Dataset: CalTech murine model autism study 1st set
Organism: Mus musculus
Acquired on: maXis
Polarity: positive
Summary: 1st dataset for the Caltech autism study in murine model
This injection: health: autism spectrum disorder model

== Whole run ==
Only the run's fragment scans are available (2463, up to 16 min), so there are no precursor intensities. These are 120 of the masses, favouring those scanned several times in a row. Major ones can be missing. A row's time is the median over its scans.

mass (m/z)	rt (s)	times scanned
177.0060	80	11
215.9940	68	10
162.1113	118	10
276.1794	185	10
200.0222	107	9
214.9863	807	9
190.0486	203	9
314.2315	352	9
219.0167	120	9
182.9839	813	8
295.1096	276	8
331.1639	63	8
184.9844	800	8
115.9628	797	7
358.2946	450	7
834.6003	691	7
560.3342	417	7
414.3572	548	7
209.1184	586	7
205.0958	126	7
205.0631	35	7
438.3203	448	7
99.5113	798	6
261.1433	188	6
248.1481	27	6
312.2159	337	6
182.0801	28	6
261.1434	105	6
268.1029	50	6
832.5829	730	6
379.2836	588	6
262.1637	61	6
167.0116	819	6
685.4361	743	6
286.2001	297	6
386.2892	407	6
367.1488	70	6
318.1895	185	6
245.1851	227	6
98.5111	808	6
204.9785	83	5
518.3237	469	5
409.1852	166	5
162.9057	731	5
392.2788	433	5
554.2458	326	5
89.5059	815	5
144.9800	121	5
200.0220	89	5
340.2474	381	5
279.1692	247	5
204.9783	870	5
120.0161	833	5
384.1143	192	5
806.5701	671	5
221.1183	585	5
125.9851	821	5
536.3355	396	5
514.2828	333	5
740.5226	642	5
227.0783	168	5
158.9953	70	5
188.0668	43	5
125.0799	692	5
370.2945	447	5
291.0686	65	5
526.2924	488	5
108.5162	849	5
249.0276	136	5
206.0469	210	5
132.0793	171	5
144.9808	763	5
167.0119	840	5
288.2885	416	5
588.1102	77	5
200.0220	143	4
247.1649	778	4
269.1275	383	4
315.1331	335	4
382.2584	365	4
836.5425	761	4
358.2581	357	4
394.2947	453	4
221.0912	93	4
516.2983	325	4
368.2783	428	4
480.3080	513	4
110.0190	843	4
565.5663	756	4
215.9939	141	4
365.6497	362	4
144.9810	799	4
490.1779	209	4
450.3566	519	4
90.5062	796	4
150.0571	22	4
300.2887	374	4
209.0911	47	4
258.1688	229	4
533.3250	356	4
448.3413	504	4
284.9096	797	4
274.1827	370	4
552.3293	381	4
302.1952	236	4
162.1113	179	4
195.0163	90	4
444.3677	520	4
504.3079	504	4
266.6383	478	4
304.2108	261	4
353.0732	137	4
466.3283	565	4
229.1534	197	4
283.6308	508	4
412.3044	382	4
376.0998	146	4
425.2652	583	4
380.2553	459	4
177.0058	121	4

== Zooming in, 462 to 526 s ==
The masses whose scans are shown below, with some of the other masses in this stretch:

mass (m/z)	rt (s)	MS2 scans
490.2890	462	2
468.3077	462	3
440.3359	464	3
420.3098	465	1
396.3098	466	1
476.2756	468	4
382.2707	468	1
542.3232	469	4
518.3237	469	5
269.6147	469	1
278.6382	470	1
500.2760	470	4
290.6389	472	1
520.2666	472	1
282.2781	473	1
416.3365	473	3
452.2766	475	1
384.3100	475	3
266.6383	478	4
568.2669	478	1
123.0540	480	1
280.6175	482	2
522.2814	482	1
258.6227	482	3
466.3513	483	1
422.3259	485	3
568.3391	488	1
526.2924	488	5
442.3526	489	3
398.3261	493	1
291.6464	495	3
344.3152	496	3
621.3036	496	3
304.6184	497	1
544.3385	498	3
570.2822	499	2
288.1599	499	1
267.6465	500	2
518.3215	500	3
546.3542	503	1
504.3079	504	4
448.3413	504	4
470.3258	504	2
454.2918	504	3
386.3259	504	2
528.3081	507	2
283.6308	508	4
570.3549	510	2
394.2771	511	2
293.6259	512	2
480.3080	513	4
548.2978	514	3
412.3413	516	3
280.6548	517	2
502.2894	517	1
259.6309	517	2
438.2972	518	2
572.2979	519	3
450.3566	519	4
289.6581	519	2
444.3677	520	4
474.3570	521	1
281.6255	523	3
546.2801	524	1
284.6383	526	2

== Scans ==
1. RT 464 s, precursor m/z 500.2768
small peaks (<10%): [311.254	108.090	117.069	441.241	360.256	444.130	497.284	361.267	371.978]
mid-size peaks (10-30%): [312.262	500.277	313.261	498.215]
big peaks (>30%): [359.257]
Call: LPE 20:5, C25H42NO7P, [M+H]+; lysophosphatidylethanolamine by its class-specific fragments. The chain is known only by its carbons and double bonds.
Fragment ions: m/z 500.277 C25H43NO7P+ (precursor) | m/z 441.241 C23H38O6P+ loss of C2H5NO | m/z 359.257 C23H35O3+ loss of C2H8NO4P | m/z 311.254 C19H35O3+ loss of C6H8NO4P | m/z 117.069 C9H9+

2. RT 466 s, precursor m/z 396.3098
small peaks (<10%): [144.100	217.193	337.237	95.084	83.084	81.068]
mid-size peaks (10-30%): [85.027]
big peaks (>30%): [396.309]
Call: [M+H]+ of CAR 16:2, C23H41NO4 (rule-based lipid annotation). The chain is known only by its carbons and double bonds.
Fragment ions: m/z 396.309 C23H42NO4+ (precursor) | m/z 337.237 C20H33O4+ loss of C3H9N | m/z 217.193 C16H25+ loss of C7H17NO4 | m/z 144.100 C7H14NO2+ | m/z 95.084 C7H11+ | m/z 85.027 C4H5O2+ | m/z 83.084 C6H11+ | m/z 81.068 C6H9+

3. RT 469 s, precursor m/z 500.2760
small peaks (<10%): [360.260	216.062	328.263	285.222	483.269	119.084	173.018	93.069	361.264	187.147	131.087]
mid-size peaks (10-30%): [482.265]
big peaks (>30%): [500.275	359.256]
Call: lysophosphatidylethanolamine; LPE 20:5; C25H42NO7P; [M+H]+. The chain is known only by its carbons and double bonds.
Fragment ions: m/z 500.275 C25H43NO7P+ (precursor) | m/z 482.265 C25H41NO6P+ loss of H2O | m/z 359.256 C23H35O3+ loss of C2H8NO4P | m/z 328.263 C22H34NO+ loss of C3H9O6P | m/z 285.222 C20H29O+ | m/z 216.062 C5H15NO6P+ | m/z 187.147 C14H19+ | m/z 173.018 C3H10O6P+ | m/z 119.084 C9H11+ | m/z 93.069 C7H9+

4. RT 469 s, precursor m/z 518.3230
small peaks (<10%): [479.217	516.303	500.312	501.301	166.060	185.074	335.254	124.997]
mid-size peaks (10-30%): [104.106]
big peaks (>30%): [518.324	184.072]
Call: LPC 18:3, C26H48NO7P, [M+H]+; lysophosphatidylcholine by its class-specific fragments. Double-bond position and branching are not determined.
Fragment ions: m/z 518.324 C26H49NO7P+ (precursor) | m/z 500.312 C26H47NO6P+ loss of H2O | m/z 335.254 C21H35O3+ loss of C5H14NO4P | m/z 184.072 C5H15NO4P+ | m/z 166.060 C5H13NO3P+ | m/z 104.106 C5H14NO+

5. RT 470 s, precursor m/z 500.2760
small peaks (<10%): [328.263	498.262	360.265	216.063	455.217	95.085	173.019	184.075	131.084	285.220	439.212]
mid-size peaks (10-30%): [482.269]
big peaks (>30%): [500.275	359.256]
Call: Ion formula C25H43NO7P+; adduct and structure open. Confidence 0.99. Likely class: Glycerophospholipids.
Fragment ions: m/z 500.275 C25H43NO7P+ (precursor) | m/z 455.217 C23H36O7P+ loss of C2H7N | m/z 360.265 C19H39NO3P+ loss of C6H4O4 | m/z 359.256 C23H35O3+ loss of C2H8NO4P | m/z 328.263 C22H34NO+ loss of C3H9O6P | m/z 285.220 C20H29O+ | m/z 184.075 C12H10NO+ | m/z 173.019 C3H10O6P+ | m/z 131.084 C10H11+ | m/z 95.085 C7H11+

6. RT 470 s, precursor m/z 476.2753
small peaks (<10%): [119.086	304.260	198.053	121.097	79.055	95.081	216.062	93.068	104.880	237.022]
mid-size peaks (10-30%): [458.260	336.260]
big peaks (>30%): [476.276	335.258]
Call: [M+H]+ of LPE 18:3, C23H42NO7P (rule-based lipid annotation). The chain is known only by its carbons and double bonds.
Fragment ions: m/z 476.276 C23H43NO7P+ (precursor) | m/z 458.260 C23H41NO6P+ loss of H2O | m/z 335.258 C21H35O3+ loss of C2H8NO4P | m/z 304.260 C20H34NO+ loss of C3H9O6P | m/z 198.053 C12H8NO2+ | m/z 119.086 C9H11+ | m/z 93.068 C7H9+ | m/z 79.055 C6H7+

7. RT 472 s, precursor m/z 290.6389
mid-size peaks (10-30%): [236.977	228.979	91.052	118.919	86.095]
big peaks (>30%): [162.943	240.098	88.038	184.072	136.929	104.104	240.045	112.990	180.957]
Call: Fragments with one fitting formula: 88.038 C3H6NO2+, 86.095 C5H12N+.

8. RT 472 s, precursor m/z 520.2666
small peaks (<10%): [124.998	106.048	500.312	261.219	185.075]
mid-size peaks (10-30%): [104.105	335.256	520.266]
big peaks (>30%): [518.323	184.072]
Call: Ion formula C24H43NO9P+; adduct and structure open. Confidence 0.95.
Fragment ions: m/z 520.266 C24H43NO9P+ (precursor) | m/z 335.256 C21H35O3+ loss of C3H8NO6P | m/z 261.219 C18H29O+ | m/z 184.072 C5H15NO4P+ | m/z 124.998 C2H6O4P+ | m/z 106.048 C3H8NO3+ | m/z 104.105 C5H14NO+

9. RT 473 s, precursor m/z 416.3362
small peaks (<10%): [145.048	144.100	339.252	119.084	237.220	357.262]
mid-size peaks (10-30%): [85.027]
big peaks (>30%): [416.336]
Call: Lipid: CAR 16:0;O (C23H45NO5, [M+H]+). The places of the oxygens and of any double bond are not determined.
Fragment ions: m/z 416.336 C23H46NO5+ (precursor) | m/z 357.262 C20H37O5+ loss of C3H9N | m/z 339.252 C20H35O4+ | m/z 237.220 C16H29O+ loss of C7H17NO4 | m/z 145.048 C6H9O4+ | m/z 144.100 C7H14NO2+ | m/z 119.084 C9H11+ | m/z 85.027 C4H5O2+

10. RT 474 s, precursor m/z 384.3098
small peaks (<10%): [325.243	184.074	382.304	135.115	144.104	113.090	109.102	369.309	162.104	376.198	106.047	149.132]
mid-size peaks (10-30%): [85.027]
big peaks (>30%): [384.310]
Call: Ion formula probably C22H42NO4+. Confidence 0.75. Likely class: Fatty Acyls.
Fragment ions: m/z 384.310 C22H42NO4+ (precursor) | m/z 149.132 C11H17+ | m/z 135.115 C10H15+ | m/z 85.027 C4H5O2+

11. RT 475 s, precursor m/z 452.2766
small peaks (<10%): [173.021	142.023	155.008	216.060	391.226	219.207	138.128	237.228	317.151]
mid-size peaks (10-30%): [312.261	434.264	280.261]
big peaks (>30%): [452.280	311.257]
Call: [M+H]+ of LPE 16:1, C21H42NO7P (rule-based lipid annotation).
Fragment ions: m/z 434.264 C21H41NO6P+ loss of H2O | m/z 311.257 C19H35O3+ loss of C2H8NO4P | m/z 280.261 C18H34NO+ loss of C3H9O6P | m/z 219.207 C16H27+ | m/z 216.060 C5H15NO6P+ | m/z 155.008 C3H8O5P+

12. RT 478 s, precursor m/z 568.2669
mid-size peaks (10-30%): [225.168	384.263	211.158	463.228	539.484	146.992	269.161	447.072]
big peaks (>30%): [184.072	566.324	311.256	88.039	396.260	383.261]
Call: Fragments with one fitting formula: 88.039 C3H6NO2+.

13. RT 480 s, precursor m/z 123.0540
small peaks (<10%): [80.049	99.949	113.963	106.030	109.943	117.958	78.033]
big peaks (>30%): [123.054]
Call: C6H7N2O+; most likely C6H6N2O as [M+H]+. No structure assigned.

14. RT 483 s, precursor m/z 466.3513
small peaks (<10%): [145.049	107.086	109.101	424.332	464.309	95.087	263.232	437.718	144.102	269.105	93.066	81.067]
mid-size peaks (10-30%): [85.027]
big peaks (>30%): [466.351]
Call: Lipid: CAR 20:3;O (C27H47NO5, [M+H]+).
Fragment ions: m/z 466.351 C27H48NO5+ (precursor) | m/z 145.049 C6H9O4+ | m/z 144.102 C7H14NO2+ | m/z 109.101 C8H13+ | m/z 107.086 C8H11+ | m/z 85.027 C4H5O2+

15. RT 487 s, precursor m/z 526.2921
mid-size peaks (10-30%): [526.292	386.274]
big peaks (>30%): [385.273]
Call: Lipid: LPE 22:6 (C27H44NO7P, [M+H]+). The chain is known only by its carbons and double bonds.
Fragment ions: m/z 526.292 C27H45NO7P+ (precursor) | m/z 385.273 C25H37O3+ loss of C2H8NO4P

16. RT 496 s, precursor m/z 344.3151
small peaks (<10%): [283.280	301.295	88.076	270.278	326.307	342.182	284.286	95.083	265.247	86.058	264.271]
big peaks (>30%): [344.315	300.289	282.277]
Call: Ion formula probably C20H42NO3+. A better scan would help confirm this. Confidence 0.81.
Fragment ions: m/z 344.315 C20H42NO3+ (precursor) | m/z 300.289 C18H38NO2+ loss of C2H4O | m/z 282.277 C18H36NO+ loss of C2H6O2 | m/z 270.278 C17H36NO+ loss of C3H6O2 | m/z 88.076 C4H10NO+ | m/z 86.058 C4H8NO+

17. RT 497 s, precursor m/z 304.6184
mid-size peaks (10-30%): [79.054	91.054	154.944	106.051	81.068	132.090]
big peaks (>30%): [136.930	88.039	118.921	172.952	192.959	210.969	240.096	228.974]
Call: Fragments with one fitting formula: 91.054 C7H7+, 88.039 C3H6NO2+, 79.054 C6H7+. Often a marker: 91.054 (benzyl or tropylium); isomers are possible.

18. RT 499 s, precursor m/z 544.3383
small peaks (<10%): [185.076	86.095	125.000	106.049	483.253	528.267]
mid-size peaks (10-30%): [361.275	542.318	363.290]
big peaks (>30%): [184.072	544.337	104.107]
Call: Fragments are those of a lysophosphatidylcholine. Mass fits LPC 20:4, C28H50NO7P, as [M+H]+.
Fragment ions: m/z 544.337 C28H51NO7P+ (precursor) | m/z 184.072 C5H15NO4P+ | m/z 106.049 C3H8NO3+ | m/z 104.107 C5H14NO+ | m/z 86.095 C5H12N+

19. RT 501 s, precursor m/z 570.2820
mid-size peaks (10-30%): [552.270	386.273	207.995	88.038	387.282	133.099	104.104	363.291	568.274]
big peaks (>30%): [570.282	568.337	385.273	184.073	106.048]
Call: Ion formula C28H45NO9P+; adduct and structure open. Confidence 0.96.
Fragment ions: m/z 570.282 C28H45NO9P+ (precursor) | m/z 552.270 C28H43NO8P+ loss of H2O | m/z 385.273 C25H37O3+ loss of C3H8NO6P | m/z 106.048 C3H8NO3+ | m/z 88.038 C3H6NO2+

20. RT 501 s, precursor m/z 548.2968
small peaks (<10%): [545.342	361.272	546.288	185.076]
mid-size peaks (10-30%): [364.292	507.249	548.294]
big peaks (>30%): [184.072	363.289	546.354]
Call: [M+H]+ of LPS 20:3, C26H46NO9P. Confidence 0.91.
Fragment ions: m/z 548.294 C26H47NO9P+ (precursor) | m/z 363.289 C23H39O3+ loss of C3H8NO6P | m/z 361.272 C23H37O3+ loss of C3H10NO6P | m/z 184.072 C5H15NO4P+

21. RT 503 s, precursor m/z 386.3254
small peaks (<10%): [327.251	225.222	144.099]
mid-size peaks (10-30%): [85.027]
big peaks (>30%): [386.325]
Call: Lipid: CAR 15:0 (C22H43NO4, [M+H]+). Branching and the place of the chain on the backbone are not determined.
Fragment ions: m/z 386.325 C22H44NO4+ (precursor) | m/z 327.251 C19H35O4+ loss of C3H9N | m/z 144.099 C7H14NO2+ | m/z 85.027 C4H5O2+

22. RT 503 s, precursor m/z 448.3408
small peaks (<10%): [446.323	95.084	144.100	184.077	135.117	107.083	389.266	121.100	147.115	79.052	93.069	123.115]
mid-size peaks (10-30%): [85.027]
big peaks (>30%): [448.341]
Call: [M+H]+ of CAR 20:4, C27H45NO4 (rule-based lipid annotation). The chain is known only by its carbons and double bonds.
Fragment ions: m/z 448.341 C27H46NO4+ (precursor) | m/z 389.266 C24H37O4+ loss of C3H9N | m/z 147.115 C11H15+ | m/z 144.100 C7H14NO2+ | m/z 123.115 C9H15+ | m/z 121.100 C9H13+ | m/z 107.083 C8H11+ | m/z 95.084 C7H11+ | m/z 93.069 C7H9+ | m/z 85.027 C4H5O2+ | m/z 79.052 C6H7+

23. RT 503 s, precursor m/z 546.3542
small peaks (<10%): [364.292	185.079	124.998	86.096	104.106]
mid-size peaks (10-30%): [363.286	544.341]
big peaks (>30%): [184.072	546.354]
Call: [M+H]+ of LPC 20:3, C28H52NO7P (rule-based lipid annotation).
Fragment ions: m/z 546.354 C28H53NO7P+ (precursor) | m/z 363.286 C23H39O3+ loss of C5H14NO4P | m/z 185.079 C9H13O4+ | m/z 184.072 C5H15NO4P+ | m/z 124.998 C2H6O4P+ | m/z 104.106 C5H14NO+ | m/z 86.096 C5H12N+

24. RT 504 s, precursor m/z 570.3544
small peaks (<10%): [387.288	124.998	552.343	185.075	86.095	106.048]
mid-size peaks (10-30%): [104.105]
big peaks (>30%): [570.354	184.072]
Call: lysophosphatidylcholine; LPC 22:5; C30H52NO7P; [M+H]+.
Fragment ions: m/z 570.354 C30H53NO7P+ (precursor) | m/z 552.343 C30H51NO6P+ loss of H2O | m/z 387.288 C25H39O3+ loss of C5H14NO4P | m/z 184.072 C5H15NO4P+ | m/z 124.998 C2H6O4P+ | m/z 106.048 C3H8NO3+ | m/z 104.105 C5H14NO+ | m/z 86.095 C5H12N+

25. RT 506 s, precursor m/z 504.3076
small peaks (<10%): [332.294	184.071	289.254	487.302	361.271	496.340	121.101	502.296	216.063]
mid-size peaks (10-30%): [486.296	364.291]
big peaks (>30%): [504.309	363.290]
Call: Ion formula C25H47NO7P+; adduct and structure open. Confidence 0.99.
Fragment ions: m/z 504.309 C25H47NO7P+ (precursor) | m/z 486.296 C25H45NO6P+ loss of H2O | m/z 363.290 C23H39O3+ loss of C2H8NO4P | m/z 361.271 C23H37O3+ | m/z 332.294 C22H38NO+ loss of C3H9O6P | m/z 184.071 C5H15NO4P+ | m/z 121.101 C9H13+

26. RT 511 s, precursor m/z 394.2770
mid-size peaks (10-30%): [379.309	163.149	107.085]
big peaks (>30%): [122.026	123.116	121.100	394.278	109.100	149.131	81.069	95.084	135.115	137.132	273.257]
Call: C23H40NO2S+; most likely C23H39NO2S as [M+H]+. No structure assigned. Confidence 0.96.
Fragment ions: m/z 394.278 C23H40NO2S+ (precursor) | m/z 149.131 C11H17+ | m/z 137.132 C10H17+ | m/z 135.115 C10H15+ | m/z 123.116 C9H15+ | m/z 122.026 C3H8NO2S+ | m/z 121.100 C9H13+ | m/z 109.100 C8H13+ | m/z 107.085 C8H11+ | m/z 95.084 C7H11+ | m/z 81.069 C6H9+
Chance of each structure for C23H39NO2S [M+H]+: S-geranylgeranyl-cysteine, CC(C)=CCCC(C)=CCCC(C)=CCCC(C)=CCSCC(N)C(=O)O (0.46) | CC(C)=CCCC(C)=CCCC(C)=CCCC(C)=CCNC(CS)C(=O)O (0.05) | CC(C)=CCCC(C)=CCC(C=C(C)CCC=C(C)C)SCC(N)C(=O)O (0.05) | CC(C)=CCCC(C)=CCCC(C)=CCCC(C)=CCOC(=O)C(N)CS (0.03) | something else (0.41)

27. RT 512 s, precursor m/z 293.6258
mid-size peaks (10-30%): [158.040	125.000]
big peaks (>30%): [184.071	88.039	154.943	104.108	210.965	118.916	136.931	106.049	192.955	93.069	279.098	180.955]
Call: Fragments with one fitting formula: 88.039 C3H6NO2+.

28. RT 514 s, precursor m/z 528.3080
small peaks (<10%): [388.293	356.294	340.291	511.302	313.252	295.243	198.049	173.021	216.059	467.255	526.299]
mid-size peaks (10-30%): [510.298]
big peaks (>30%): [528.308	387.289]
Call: lysophosphatidylethanolamine; LPE 22:5; C27H46NO7P; [M+H]+.
Fragment ions: m/z 528.308 C27H47NO7P+ (precursor) | m/z 510.298 C27H45NO6P+ loss of H2O | m/z 467.255 C25H40O6P+ loss of C2H7NO | m/z 387.289 C25H39O3+ loss of C2H8NO4P | m/z 356.294 C24H38NO+ loss of C3H9O6P | m/z 313.252 C22H33O+

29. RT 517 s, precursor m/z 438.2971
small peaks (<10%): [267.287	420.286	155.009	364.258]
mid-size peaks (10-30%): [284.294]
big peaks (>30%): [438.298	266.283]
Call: LPE O-16:1, C21H44NO6P, [M+H]+ (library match).
Fragment ions: m/z 438.298 C21H45NO6P+ (precursor) | m/z 420.286 C21H43NO5P+ loss of H2O | m/z 364.258 C18H39NO4P+ loss of C3H6O2 | m/z 284.294 C18H38NO+ loss of C3H7O5P | m/z 266.283 C18H36N+ loss of C3H9O6P | m/z 155.009 C3H8O5P+

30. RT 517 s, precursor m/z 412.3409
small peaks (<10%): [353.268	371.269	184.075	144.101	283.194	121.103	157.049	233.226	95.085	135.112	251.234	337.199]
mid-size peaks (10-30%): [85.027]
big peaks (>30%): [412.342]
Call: CAR 17:1, C24H45NO4, [M+H]+; acylcarnitine by its class-specific fragments.
Fragment ions: m/z 412.342 C24H46NO4+ (precursor) | m/z 353.268 C21H37O4+ loss of C3H9N | m/z 251.234 C17H31O+ loss of C7H15NO3 | m/z 233.226 C17H29+ loss of C7H17NO4 | m/z 157.049 C7H9O4+ | m/z 144.101 C7H14NO2+ | m/z 95.085 C7H11+ | m/z 85.027 C4H5O2+

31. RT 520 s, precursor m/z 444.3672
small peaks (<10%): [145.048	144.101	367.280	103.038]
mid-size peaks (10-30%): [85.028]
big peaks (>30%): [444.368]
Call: [M+H]+ of CAR 18:0;O, C25H49NO5 (rule-based lipid annotation). Only the carbons, unsaturation and extra oxygens of the chain are known.
Fragment ions: m/z 444.368 C25H50NO5+ (precursor) | m/z 367.280 C22H39O4+ | m/z 145.048 C6H9O4+ | m/z 144.101 C7H14NO2+ | m/z 103.038 C4H7O3+ | m/z 85.028 C4H5O2+

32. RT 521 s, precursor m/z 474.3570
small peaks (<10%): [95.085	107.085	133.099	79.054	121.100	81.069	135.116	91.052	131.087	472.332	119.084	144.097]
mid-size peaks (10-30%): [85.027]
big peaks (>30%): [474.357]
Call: Ion formula C29H48NO4+; adduct and structure open. Confidence 0.96.
Fragment ions: m/z 474.357 C29H48NO4+ (precursor) | m/z 135.116 C10H15+ | m/z 133.099 C10H13+ | m/z 121.100 C9H13+ | m/z 119.084 C9H11+ | m/z 107.085 C8H11+ | m/z 95.085 C7H11+ | m/z 85.027 C4H5O2+ | m/z 81.069 C6H9+ | m/z 79.054 C6H7+

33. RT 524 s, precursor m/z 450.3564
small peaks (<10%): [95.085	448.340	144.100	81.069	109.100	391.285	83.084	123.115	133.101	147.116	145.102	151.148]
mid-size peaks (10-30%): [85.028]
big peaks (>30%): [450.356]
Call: Lipid: CAR 20:3 (C27H47NO4, [M+H]+).
Fragment ions: m/z 450.356 C27H48NO4+ (precursor) | m/z 151.148 C11H19+ | m/z 147.116 C11H15+ | m/z 144.100 C7H14NO2+ | m/z 133.101 C10H13+ | m/z 123.115 C9H15+ | m/z 109.100 C8H13+ | m/z 95.085 C7H11+ | m/z 85.028 C4H5O2+ | m/z 83.084 C6H11+ | m/z 81.069 C6H9+

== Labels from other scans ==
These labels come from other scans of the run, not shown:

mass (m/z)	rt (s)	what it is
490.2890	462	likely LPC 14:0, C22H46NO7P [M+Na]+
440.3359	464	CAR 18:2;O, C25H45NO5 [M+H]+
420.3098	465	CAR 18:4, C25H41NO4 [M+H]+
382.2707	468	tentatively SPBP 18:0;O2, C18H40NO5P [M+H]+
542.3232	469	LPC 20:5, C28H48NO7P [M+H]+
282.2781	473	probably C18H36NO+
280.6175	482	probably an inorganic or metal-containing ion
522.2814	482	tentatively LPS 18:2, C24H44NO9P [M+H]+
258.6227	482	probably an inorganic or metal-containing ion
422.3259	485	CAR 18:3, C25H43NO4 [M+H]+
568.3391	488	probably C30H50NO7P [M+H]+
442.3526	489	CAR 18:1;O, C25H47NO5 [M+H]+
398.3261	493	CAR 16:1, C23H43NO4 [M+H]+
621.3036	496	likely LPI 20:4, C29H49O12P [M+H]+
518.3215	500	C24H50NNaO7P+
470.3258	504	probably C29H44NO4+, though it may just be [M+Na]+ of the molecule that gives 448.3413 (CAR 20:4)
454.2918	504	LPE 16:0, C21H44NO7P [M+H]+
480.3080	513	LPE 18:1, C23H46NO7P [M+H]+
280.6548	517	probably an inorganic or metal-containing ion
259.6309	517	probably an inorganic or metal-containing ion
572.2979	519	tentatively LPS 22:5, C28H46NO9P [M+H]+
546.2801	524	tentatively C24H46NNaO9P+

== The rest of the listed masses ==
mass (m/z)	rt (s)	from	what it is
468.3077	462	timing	probably [M+H]+ of the molecule that gives 490.2890 (likely LPC 14:0)
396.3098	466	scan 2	CAR 16:2, C23H41NO4 [M+H]+
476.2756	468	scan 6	LPE 18:3, C23H42NO7P [M+H]+
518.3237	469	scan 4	LPC 18:3, C26H48NO7P [M+H]+
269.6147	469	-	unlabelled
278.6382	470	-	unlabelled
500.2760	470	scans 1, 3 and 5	LPE 20:5, C25H42NO7P [M+H]+
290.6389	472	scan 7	unlabelled
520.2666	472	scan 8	C24H43NO9P+
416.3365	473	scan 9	CAR 16:0;O, C23H45NO5 [M+H]+
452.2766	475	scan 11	LPE 16:1, C21H42NO7P [M+H]+
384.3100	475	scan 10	tentatively C22H42NO4+
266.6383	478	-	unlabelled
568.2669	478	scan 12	unlabelled
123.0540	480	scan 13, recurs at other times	probably C6H6N2O [M+H]+ (perhaps background, or a peak's tail)
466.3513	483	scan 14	CAR 20:3;O, C27H47NO5 [M+H]+
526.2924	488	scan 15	LPE 22:6, C27H44NO7P [M+H]+
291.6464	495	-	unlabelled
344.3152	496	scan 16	tentatively C20H42NO3+
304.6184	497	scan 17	unlabelled
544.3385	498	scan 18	LPC 20:4, C28H50NO7P [M+H]+
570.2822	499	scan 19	C28H45NO9P+
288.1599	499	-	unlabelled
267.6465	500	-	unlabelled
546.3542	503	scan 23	LPC 20:3, C28H52NO7P [M+H]+
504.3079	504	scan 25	C25H47NO7P+
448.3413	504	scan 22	CAR 20:4, C27H45NO4 [M+H]+
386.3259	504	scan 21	CAR 15:0, C22H43NO4 [M+H]+
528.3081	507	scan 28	LPE 22:5, C27H46NO7P [M+H]+
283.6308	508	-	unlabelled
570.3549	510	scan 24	LPC 22:5, C30H52NO7P [M+H]+
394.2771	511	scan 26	probably C23H39NO2S [M+H]+
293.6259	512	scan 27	unlabelled
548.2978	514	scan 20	LPS 20:3, C26H46NO9P [M+H]+
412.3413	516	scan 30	CAR 17:1, C24H45NO4 [M+H]+
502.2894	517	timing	probably [M+Na]+ of the molecule that gives 480.3080 (LPE 18:1)
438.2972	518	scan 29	putatively LPE O-16:1, C21H44NO6P [M+H]+
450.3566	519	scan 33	CAR 20:3, C27H47NO4 [M+H]+
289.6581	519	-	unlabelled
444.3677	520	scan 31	CAR 18:0;O, C25H49NO5 [M+H]+
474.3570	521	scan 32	C29H48NO4+
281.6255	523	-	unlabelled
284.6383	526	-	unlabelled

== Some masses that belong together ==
- At 462 s, 2 masses probably come from one molecule, likely LPC 14:0 (C22H46NO7P): 490.2890 [M+Na]+ and 468.3077 [M+H]+.
- At 513 s, 2 masses probably come from one molecule, LPE 18:1 (C23H46NO7P): 480.3080 [M+H]+ and 502.2894 [M+Na]+.